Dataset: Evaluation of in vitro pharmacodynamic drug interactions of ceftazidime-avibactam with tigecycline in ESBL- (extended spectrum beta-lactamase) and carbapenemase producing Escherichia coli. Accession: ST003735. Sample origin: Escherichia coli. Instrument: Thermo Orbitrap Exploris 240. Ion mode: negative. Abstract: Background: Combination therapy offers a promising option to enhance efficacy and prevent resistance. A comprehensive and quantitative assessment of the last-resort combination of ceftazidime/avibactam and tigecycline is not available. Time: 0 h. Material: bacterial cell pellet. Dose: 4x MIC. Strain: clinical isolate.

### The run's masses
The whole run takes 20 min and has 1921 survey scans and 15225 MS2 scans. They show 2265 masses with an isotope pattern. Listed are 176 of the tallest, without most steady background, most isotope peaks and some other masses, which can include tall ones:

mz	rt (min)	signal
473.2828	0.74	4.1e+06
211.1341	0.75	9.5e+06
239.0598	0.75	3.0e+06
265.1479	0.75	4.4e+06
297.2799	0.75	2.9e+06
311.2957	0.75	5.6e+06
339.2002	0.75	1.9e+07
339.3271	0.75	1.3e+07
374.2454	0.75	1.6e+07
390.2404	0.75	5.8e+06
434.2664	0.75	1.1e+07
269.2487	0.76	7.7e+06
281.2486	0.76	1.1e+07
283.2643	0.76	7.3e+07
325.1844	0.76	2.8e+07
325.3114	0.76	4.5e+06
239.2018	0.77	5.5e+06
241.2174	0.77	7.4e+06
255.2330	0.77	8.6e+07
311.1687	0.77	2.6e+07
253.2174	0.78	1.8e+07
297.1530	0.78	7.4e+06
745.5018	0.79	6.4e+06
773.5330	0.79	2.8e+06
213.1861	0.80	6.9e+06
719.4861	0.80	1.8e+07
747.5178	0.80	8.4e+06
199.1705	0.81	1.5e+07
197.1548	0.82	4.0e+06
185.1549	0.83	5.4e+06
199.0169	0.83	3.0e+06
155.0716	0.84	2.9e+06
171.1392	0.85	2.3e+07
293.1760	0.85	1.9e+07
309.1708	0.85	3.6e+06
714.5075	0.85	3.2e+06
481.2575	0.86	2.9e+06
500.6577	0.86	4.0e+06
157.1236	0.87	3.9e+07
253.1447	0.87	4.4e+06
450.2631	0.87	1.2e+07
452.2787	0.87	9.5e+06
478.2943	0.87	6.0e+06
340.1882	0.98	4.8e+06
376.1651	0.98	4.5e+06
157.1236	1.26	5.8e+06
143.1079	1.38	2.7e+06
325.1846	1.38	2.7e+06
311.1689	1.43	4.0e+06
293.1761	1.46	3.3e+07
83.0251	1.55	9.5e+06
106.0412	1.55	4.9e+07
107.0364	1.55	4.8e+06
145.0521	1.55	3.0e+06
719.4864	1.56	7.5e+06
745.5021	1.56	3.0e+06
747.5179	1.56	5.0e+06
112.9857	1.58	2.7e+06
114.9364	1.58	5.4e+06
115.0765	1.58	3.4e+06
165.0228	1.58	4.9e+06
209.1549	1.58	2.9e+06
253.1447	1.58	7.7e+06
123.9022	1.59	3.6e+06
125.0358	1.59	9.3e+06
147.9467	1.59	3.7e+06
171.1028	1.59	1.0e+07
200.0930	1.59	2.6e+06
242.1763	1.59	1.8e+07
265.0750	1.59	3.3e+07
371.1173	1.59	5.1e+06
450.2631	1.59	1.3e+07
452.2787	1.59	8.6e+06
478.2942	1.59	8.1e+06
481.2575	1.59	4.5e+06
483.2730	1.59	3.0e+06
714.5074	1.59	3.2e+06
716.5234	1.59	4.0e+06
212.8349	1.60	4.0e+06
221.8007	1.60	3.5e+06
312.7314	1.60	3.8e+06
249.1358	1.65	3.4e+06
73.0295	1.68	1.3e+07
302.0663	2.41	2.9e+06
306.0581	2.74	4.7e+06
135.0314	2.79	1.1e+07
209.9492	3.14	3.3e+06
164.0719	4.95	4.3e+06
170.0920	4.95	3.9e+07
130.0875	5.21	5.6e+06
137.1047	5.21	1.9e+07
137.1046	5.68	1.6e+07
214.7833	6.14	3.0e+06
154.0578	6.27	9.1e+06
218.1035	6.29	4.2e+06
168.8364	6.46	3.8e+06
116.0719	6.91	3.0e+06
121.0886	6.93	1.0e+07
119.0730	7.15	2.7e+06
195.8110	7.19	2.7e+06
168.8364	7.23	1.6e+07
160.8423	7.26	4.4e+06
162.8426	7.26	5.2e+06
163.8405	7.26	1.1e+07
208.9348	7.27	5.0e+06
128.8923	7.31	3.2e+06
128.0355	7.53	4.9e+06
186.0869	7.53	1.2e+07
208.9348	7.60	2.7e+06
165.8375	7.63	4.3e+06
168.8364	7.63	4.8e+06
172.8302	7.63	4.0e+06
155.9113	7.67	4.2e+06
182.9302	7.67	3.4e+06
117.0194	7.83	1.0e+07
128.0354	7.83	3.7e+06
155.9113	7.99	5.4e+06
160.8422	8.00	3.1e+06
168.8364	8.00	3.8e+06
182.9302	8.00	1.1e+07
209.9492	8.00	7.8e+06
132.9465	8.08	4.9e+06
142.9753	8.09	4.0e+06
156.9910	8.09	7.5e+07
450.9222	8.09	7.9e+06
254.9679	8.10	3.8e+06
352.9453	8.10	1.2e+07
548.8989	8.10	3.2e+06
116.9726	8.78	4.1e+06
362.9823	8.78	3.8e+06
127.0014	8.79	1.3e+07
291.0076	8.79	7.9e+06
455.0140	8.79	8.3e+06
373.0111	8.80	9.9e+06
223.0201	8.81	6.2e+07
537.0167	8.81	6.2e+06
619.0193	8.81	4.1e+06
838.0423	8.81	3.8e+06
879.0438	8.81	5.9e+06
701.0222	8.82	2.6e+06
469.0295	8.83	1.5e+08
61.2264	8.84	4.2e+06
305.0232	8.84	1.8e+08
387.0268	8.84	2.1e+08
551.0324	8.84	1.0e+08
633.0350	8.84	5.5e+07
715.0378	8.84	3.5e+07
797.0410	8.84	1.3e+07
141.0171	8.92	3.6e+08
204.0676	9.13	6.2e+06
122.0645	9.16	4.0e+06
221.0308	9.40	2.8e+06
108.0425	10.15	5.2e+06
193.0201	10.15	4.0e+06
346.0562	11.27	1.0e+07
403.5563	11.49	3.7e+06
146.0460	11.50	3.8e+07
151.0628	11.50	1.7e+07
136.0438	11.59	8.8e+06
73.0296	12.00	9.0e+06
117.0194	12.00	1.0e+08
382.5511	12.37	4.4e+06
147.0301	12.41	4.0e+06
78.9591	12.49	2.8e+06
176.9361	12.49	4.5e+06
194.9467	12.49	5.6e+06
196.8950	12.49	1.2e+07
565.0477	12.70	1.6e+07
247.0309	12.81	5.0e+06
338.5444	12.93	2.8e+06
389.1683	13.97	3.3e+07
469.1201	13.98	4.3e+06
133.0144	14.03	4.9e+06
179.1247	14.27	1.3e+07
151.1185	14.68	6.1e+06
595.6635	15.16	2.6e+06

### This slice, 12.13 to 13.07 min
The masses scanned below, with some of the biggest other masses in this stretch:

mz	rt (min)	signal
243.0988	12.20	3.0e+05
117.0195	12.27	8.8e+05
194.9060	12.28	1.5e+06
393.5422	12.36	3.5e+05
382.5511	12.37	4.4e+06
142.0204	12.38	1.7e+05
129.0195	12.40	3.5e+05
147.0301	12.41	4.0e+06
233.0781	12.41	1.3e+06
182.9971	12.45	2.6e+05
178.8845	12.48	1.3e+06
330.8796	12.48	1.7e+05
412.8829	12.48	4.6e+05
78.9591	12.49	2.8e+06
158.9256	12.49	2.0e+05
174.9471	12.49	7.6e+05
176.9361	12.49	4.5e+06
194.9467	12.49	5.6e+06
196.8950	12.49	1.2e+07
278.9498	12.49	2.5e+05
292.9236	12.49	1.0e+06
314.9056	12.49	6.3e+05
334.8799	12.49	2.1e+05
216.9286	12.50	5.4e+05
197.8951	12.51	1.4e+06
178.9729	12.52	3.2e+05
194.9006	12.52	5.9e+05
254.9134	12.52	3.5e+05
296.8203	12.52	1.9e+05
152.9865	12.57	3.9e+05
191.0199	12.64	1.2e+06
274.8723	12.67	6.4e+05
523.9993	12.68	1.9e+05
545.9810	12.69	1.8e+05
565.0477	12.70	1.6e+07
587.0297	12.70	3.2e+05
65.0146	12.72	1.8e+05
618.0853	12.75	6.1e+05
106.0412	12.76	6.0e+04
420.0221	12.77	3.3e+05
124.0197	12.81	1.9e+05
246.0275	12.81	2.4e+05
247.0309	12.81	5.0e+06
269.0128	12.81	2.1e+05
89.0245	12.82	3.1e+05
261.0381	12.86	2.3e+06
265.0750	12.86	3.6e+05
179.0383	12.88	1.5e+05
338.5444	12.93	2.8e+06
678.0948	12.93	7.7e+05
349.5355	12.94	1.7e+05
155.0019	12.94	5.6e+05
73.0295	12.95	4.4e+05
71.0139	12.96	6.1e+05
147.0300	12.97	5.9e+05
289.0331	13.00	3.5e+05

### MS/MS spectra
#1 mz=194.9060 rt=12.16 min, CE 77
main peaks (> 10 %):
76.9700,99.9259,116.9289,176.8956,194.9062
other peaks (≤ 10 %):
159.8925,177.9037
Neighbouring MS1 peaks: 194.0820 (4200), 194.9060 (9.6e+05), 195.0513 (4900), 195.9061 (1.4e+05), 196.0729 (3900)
Likely inorganic or metal-containing ion.

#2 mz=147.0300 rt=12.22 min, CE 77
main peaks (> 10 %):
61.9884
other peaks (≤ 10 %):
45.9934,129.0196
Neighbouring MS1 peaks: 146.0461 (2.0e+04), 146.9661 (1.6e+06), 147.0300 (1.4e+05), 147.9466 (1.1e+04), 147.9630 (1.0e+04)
Ion formula C5H7O5-; adduct and structure open. Some main peaks are unassigned, so the spectrum may be mixed. The spectrum may be mixed.

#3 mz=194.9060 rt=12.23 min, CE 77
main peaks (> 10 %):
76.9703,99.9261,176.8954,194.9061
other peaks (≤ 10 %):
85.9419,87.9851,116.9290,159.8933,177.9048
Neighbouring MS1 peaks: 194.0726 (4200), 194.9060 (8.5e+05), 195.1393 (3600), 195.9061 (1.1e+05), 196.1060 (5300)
Likely inorganic or metal-containing ion.

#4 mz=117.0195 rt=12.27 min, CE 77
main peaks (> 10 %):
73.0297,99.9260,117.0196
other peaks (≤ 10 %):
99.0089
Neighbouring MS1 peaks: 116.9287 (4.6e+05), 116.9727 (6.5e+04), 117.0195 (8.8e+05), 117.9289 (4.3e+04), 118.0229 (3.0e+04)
[M-H]- of C4H6O4; best candidate, uncertain: Succinic acid, O=C(O)CCC(=O)O.
Peaks:
- 73.0297 = C3H5O2- (loss of CO2)
- 99.0089 = C4H3O3- (loss of H2O)
- 117.0196 = C4H5O4- precursor
Candidates for C4H6O4 [M-H]-, with the chance of each:
- Succinic acid, O=C(O)CCC(=O)O: 0.60
- not listed: 0.40

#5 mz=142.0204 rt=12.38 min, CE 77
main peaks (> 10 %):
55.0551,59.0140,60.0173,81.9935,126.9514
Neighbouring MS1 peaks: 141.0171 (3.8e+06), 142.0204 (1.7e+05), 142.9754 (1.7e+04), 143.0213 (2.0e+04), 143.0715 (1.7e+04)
Not annotated.

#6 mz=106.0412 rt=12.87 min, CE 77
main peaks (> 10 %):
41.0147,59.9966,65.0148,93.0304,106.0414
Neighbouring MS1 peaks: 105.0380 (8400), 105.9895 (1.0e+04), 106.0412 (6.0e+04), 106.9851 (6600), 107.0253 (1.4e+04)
C5H4N3-; most likely C5H5N3 as [M-H]-. No structure assigned.
Peaks:
- 65.0148 = C3HN2- (loss of C2H3N)
- 106.0414 = C5H4N3- precursor
Candidates for C5H5N3 [M-H]-, with the chance of each:
- C=[n+]1ccc(=C=N)[n-]1: 0.14
- 6-methyl-1,2,4-triazacyclohepta-2,3,5,7-tetraene, CC1=CN=C=NN=C1: 0.03
- not listed: 0.83

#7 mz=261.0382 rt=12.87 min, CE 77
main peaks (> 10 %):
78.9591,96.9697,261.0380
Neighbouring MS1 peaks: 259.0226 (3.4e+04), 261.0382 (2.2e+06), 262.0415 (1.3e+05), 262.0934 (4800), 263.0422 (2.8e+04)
[M-H]- of C6H15O9P, probably Sorbitol-6-phosphate, O=P(O)(O)OCC(O)C(O)C(O)C(O)CO.
Peaks:
- 78.9591 = O3P- metaphosphate
- 96.9697 = H2O4P- dihydrogen phosphate
- 261.0380 = C6H14O9P- precursor
Candidates for C6H15O9P [M-H]-, with the chance of each:
- Sorbitol-6-phosphate, O=P(O)(O)OCC(O)C(O)C(O)C(O)CO: 0.79
- not listed: 0.21

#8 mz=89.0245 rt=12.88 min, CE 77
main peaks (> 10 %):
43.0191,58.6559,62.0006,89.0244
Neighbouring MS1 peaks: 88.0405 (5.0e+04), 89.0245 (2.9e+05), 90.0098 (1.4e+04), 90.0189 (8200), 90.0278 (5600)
Ion formula C3H5O3-; adduct and structure open. A better scan would help confirm this.
Peaks:
- 43.0191 = C2H3O- (loss of CH2O2)
- 89.0244 = C3H5O3- precursor

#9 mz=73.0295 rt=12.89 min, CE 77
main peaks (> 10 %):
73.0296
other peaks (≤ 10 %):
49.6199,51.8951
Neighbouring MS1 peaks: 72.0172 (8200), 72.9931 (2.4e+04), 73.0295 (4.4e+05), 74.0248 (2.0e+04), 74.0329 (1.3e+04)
Tentative composition C3H5O2-. A better scan would help confirm this.

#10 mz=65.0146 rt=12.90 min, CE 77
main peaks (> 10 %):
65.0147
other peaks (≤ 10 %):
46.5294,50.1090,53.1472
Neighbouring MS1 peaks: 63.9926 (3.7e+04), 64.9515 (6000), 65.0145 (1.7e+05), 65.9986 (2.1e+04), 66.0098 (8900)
Tentative composition C3HN2-. A better scan would help confirm this.

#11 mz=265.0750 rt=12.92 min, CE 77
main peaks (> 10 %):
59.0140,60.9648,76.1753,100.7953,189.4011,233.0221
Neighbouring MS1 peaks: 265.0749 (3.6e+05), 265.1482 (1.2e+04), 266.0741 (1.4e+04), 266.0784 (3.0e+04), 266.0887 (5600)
Ion formula C10H17O6S-; adduct and structure open. A better scan would help confirm this. Some main peaks are unassigned, so the spectrum may be mixed.

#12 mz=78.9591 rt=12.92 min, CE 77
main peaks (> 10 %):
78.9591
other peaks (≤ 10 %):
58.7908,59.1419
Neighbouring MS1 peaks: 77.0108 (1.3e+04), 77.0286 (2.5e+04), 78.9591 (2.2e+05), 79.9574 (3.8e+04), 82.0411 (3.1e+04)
Tentative composition CClO2-. A better scan would help confirm this.

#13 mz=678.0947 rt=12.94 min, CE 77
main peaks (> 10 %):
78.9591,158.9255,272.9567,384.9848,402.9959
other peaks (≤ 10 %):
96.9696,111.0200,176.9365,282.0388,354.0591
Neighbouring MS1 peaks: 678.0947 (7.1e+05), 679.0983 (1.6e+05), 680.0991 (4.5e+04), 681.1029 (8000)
[M-H]- of C20H31N3O19P2, probably UDP-N-acetylmuramic acid, CC(=O)NC1C(OP(=O)(O)OP(=O)(O)OCC2OC(n3ccc(=O)[nH]c3=O)C(O)C2O)OC(CO)C(O)C1OC(C)C(=O)O.
Peaks:
- 78.9591 = O3P- metaphosphate
- 96.9696 = H2O4P- dihydrogen phosphate
- 111.0200 = C4H3N2O2- (piece *n1ccc(=O)[nH]c1=O)
- 272.9567 = C5H7O9P2-
- 282.0388 = C8H13NO8P-
Candidates for C20H31N3O19P2 [M-H]-, with the chance of each:
- UDP-N-acetylmuramic acid, CC(=O)NC1C(OP(=O)(O)OP(=O)(O)OCC2OC(n3ccc(=O)[nH]c3=O)C(O)C2O)OC(CO)C(O)C1OC(C)C(=O)O: 0.71
- CC(=O)NC1C(OP(=O)(O)OP(=O)(O)OCC2OC(n3ccc(=O)[nH]c3=O)C(O)C2O)OC(CO)C(O)C1OC(=O)CCO: 0.07
- not listed: 0.22

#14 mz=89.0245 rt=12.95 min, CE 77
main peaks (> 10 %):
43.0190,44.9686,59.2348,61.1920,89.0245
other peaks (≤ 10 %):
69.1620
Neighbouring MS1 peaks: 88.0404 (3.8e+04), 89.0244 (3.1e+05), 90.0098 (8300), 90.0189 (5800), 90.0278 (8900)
Ion formula C3H5O3-; adduct and structure open. A better scan would help confirm this.

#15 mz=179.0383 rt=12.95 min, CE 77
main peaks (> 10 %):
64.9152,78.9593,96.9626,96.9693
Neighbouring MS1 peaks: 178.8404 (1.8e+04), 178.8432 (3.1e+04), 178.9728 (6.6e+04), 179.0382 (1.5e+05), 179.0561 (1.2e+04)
Likely inorganic or metal-containing ion. A better scan would help confirm this. The spectrum may be mixed.

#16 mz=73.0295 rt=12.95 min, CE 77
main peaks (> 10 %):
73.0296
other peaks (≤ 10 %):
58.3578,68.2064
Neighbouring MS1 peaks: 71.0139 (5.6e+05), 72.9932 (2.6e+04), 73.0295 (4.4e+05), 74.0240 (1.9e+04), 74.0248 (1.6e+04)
Tentative composition C3H5O2-. A better scan would help confirm this.

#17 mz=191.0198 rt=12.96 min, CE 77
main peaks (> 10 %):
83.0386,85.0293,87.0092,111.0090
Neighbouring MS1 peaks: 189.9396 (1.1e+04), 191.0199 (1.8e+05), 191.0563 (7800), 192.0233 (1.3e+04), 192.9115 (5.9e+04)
Tentatively Citric acid, O=C(O)CC(O)(CC(=O)O)C(=O)O or a related isomer (C6H8O7, [M-H]-).
Peaks:
- 85.0293 = C4H5O2-
- 87.0092 = C3H3O3-
- 111.0090 = C5H3O3- (loss of CH4O4)
Candidates for C6H8O7 [M-H]-, with the chance of each:
- Citric acid, O=C(O)CC(O)(CC(=O)O)C(=O)O: 0.48
- 2-(dioxiran-3-ylmethyl)-2-hydroxybutanedioic acid, O=C(O)CC(O)(CC1OO1)C(=O)O: 0.10
- Glucaro-1,4-lactone, O=C1OC(C(O)C(=O)O)C(O)C1O: 0.04
- not listed: 0.38

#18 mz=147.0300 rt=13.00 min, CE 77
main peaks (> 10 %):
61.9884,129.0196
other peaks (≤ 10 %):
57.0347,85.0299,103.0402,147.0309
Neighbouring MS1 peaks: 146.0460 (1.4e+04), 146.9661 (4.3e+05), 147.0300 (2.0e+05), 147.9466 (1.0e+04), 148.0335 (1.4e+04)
Ion formula C5H7O5-; adduct and structure open. Some main peaks are unassigned, so the spectrum may be mixed. The spectrum may be mixed.

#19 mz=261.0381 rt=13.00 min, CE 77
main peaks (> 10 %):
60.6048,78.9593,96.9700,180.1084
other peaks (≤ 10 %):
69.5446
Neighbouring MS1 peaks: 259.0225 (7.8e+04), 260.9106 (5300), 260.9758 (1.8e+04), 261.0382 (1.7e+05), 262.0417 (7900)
Tentatively Sorbitol-6-phosphate, O=P(O)(O)OCC(O)C(O)C(O)C(O)CO or a related isomer (C6H15O9P, [M-H]-). Class: Organic phosphoric acids and derivatives.
Peaks:
- 78.9593 = O3P-
- 96.9700 = H2O4P-
Candidates for C6H15O9P [M-H]-, with the chance of each:
- Sorbitol-6-phosphate, O=P(O)(O)OCC(O)C(O)C(O)C(O)CO: 0.48
- glucitol 3-phosphate, O=P(O)(O)OC(C(O)CO)C(O)C(O)CO: 0.03
- not listed: 0.49

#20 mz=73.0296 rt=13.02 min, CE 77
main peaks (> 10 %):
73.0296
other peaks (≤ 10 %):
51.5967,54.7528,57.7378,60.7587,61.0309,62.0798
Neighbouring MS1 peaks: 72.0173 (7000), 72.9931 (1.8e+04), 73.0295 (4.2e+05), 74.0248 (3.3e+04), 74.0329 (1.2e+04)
Tentative composition C3H5O2-. A better scan would help confirm this.

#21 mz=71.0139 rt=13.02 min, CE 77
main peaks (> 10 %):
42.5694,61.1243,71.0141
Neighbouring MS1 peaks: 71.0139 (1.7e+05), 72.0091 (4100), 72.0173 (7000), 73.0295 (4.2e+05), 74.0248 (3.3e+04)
Ion formula C3H3O2-; adduct and structure open. A better scan would help confirm this. Some main peaks are unassigned, so the spectrum may be mixed.

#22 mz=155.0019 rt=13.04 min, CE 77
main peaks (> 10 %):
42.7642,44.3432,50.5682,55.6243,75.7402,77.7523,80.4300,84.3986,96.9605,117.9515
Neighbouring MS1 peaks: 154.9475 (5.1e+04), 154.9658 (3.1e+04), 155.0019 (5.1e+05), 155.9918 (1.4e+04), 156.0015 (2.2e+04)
Ion formula C3H7O5S-; adduct and structure open. A better scan would help confirm this. Some main peaks are unassigned, so the spectrum may be mixed.

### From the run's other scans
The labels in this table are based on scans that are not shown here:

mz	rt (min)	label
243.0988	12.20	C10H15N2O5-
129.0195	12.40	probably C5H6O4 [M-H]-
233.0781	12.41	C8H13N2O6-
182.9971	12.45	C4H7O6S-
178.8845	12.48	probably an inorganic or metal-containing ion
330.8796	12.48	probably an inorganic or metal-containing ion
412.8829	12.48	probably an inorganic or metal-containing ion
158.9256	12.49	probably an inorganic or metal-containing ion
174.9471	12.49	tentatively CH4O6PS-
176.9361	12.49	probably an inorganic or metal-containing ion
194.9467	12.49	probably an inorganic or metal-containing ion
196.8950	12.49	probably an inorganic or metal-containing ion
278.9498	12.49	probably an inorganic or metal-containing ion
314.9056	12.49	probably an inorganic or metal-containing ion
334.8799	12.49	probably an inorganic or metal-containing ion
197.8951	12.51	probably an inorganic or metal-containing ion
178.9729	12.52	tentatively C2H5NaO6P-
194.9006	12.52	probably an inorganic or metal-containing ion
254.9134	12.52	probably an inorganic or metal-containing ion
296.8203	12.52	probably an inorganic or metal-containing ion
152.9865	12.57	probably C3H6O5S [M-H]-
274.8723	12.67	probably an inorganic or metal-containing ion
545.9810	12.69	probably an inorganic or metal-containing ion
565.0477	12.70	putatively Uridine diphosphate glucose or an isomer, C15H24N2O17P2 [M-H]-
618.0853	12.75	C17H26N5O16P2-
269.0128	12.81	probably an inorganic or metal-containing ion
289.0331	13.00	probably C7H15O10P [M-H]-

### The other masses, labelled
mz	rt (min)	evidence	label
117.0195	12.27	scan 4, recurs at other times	tentatively Succinic acid, C4H6O4 [M-H]- (perhaps background, or a peak's tail)
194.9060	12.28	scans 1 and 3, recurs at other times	probably an inorganic or metal-containing ion (perhaps background, or a peak's tail)
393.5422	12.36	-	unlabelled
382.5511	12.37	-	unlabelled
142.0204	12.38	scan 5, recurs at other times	unlabelled (perhaps background, or a peak's tail)
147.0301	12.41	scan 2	probably C5H7O5- (the spectrum may be mixed)
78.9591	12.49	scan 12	tentatively CClO2-
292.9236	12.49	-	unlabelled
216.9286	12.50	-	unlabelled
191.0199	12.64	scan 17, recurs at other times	tentatively Citric acid or an isomer, C6H8O7 [M-H]- (perhaps background, or a peak's tail)
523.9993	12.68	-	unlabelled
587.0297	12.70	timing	probably [M+Na-2H]- of the molecule that gives 565.0477 (putatively Uridine diphosphate glucose or an isomer)
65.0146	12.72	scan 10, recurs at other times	tentatively C3HN2- (perhaps background, or a peak's tail)
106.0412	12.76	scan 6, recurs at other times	probably C5H5N3 [M-H]- (perhaps background, or a peak's tail)
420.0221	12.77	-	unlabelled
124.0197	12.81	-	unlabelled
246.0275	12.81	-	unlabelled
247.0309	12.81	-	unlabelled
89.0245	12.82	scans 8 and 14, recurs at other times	probably C3H5O3- (perhaps background, or a peak's tail)
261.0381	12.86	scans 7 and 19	likely Sorbitol-6-phosphate, C6H15O9P [M-H]-
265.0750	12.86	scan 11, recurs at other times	probably C10H17O6S- (the spectrum may be mixed) (perhaps background, or a peak's tail)
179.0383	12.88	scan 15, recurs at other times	probably an inorganic or metal-containing ion (perhaps background, or a peak's tail)
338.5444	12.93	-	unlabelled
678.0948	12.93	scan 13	likely UDP-N-acetylmuramic acid, C20H31N3O19P2 [M-H]-
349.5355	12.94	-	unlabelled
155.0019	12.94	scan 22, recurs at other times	probably C3H7O5S- (the spectrum may be mixed) (perhaps background, or a peak's tail)
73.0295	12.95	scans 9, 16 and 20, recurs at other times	tentatively C3H5O2- (perhaps background, or a peak's tail)
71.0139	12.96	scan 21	probably C3H3O2- (the spectrum may be mixed)
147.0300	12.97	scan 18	probably C5H7O5- (the spectrum may be mixed)

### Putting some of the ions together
- At 12.70 min, 2 masses probably come from one molecule, putatively Uridine diphosphate glucose or an isomer (C15H24N2O17P2): 565.0477 [M-H]- and 587.0297 [M+Na-2H]-.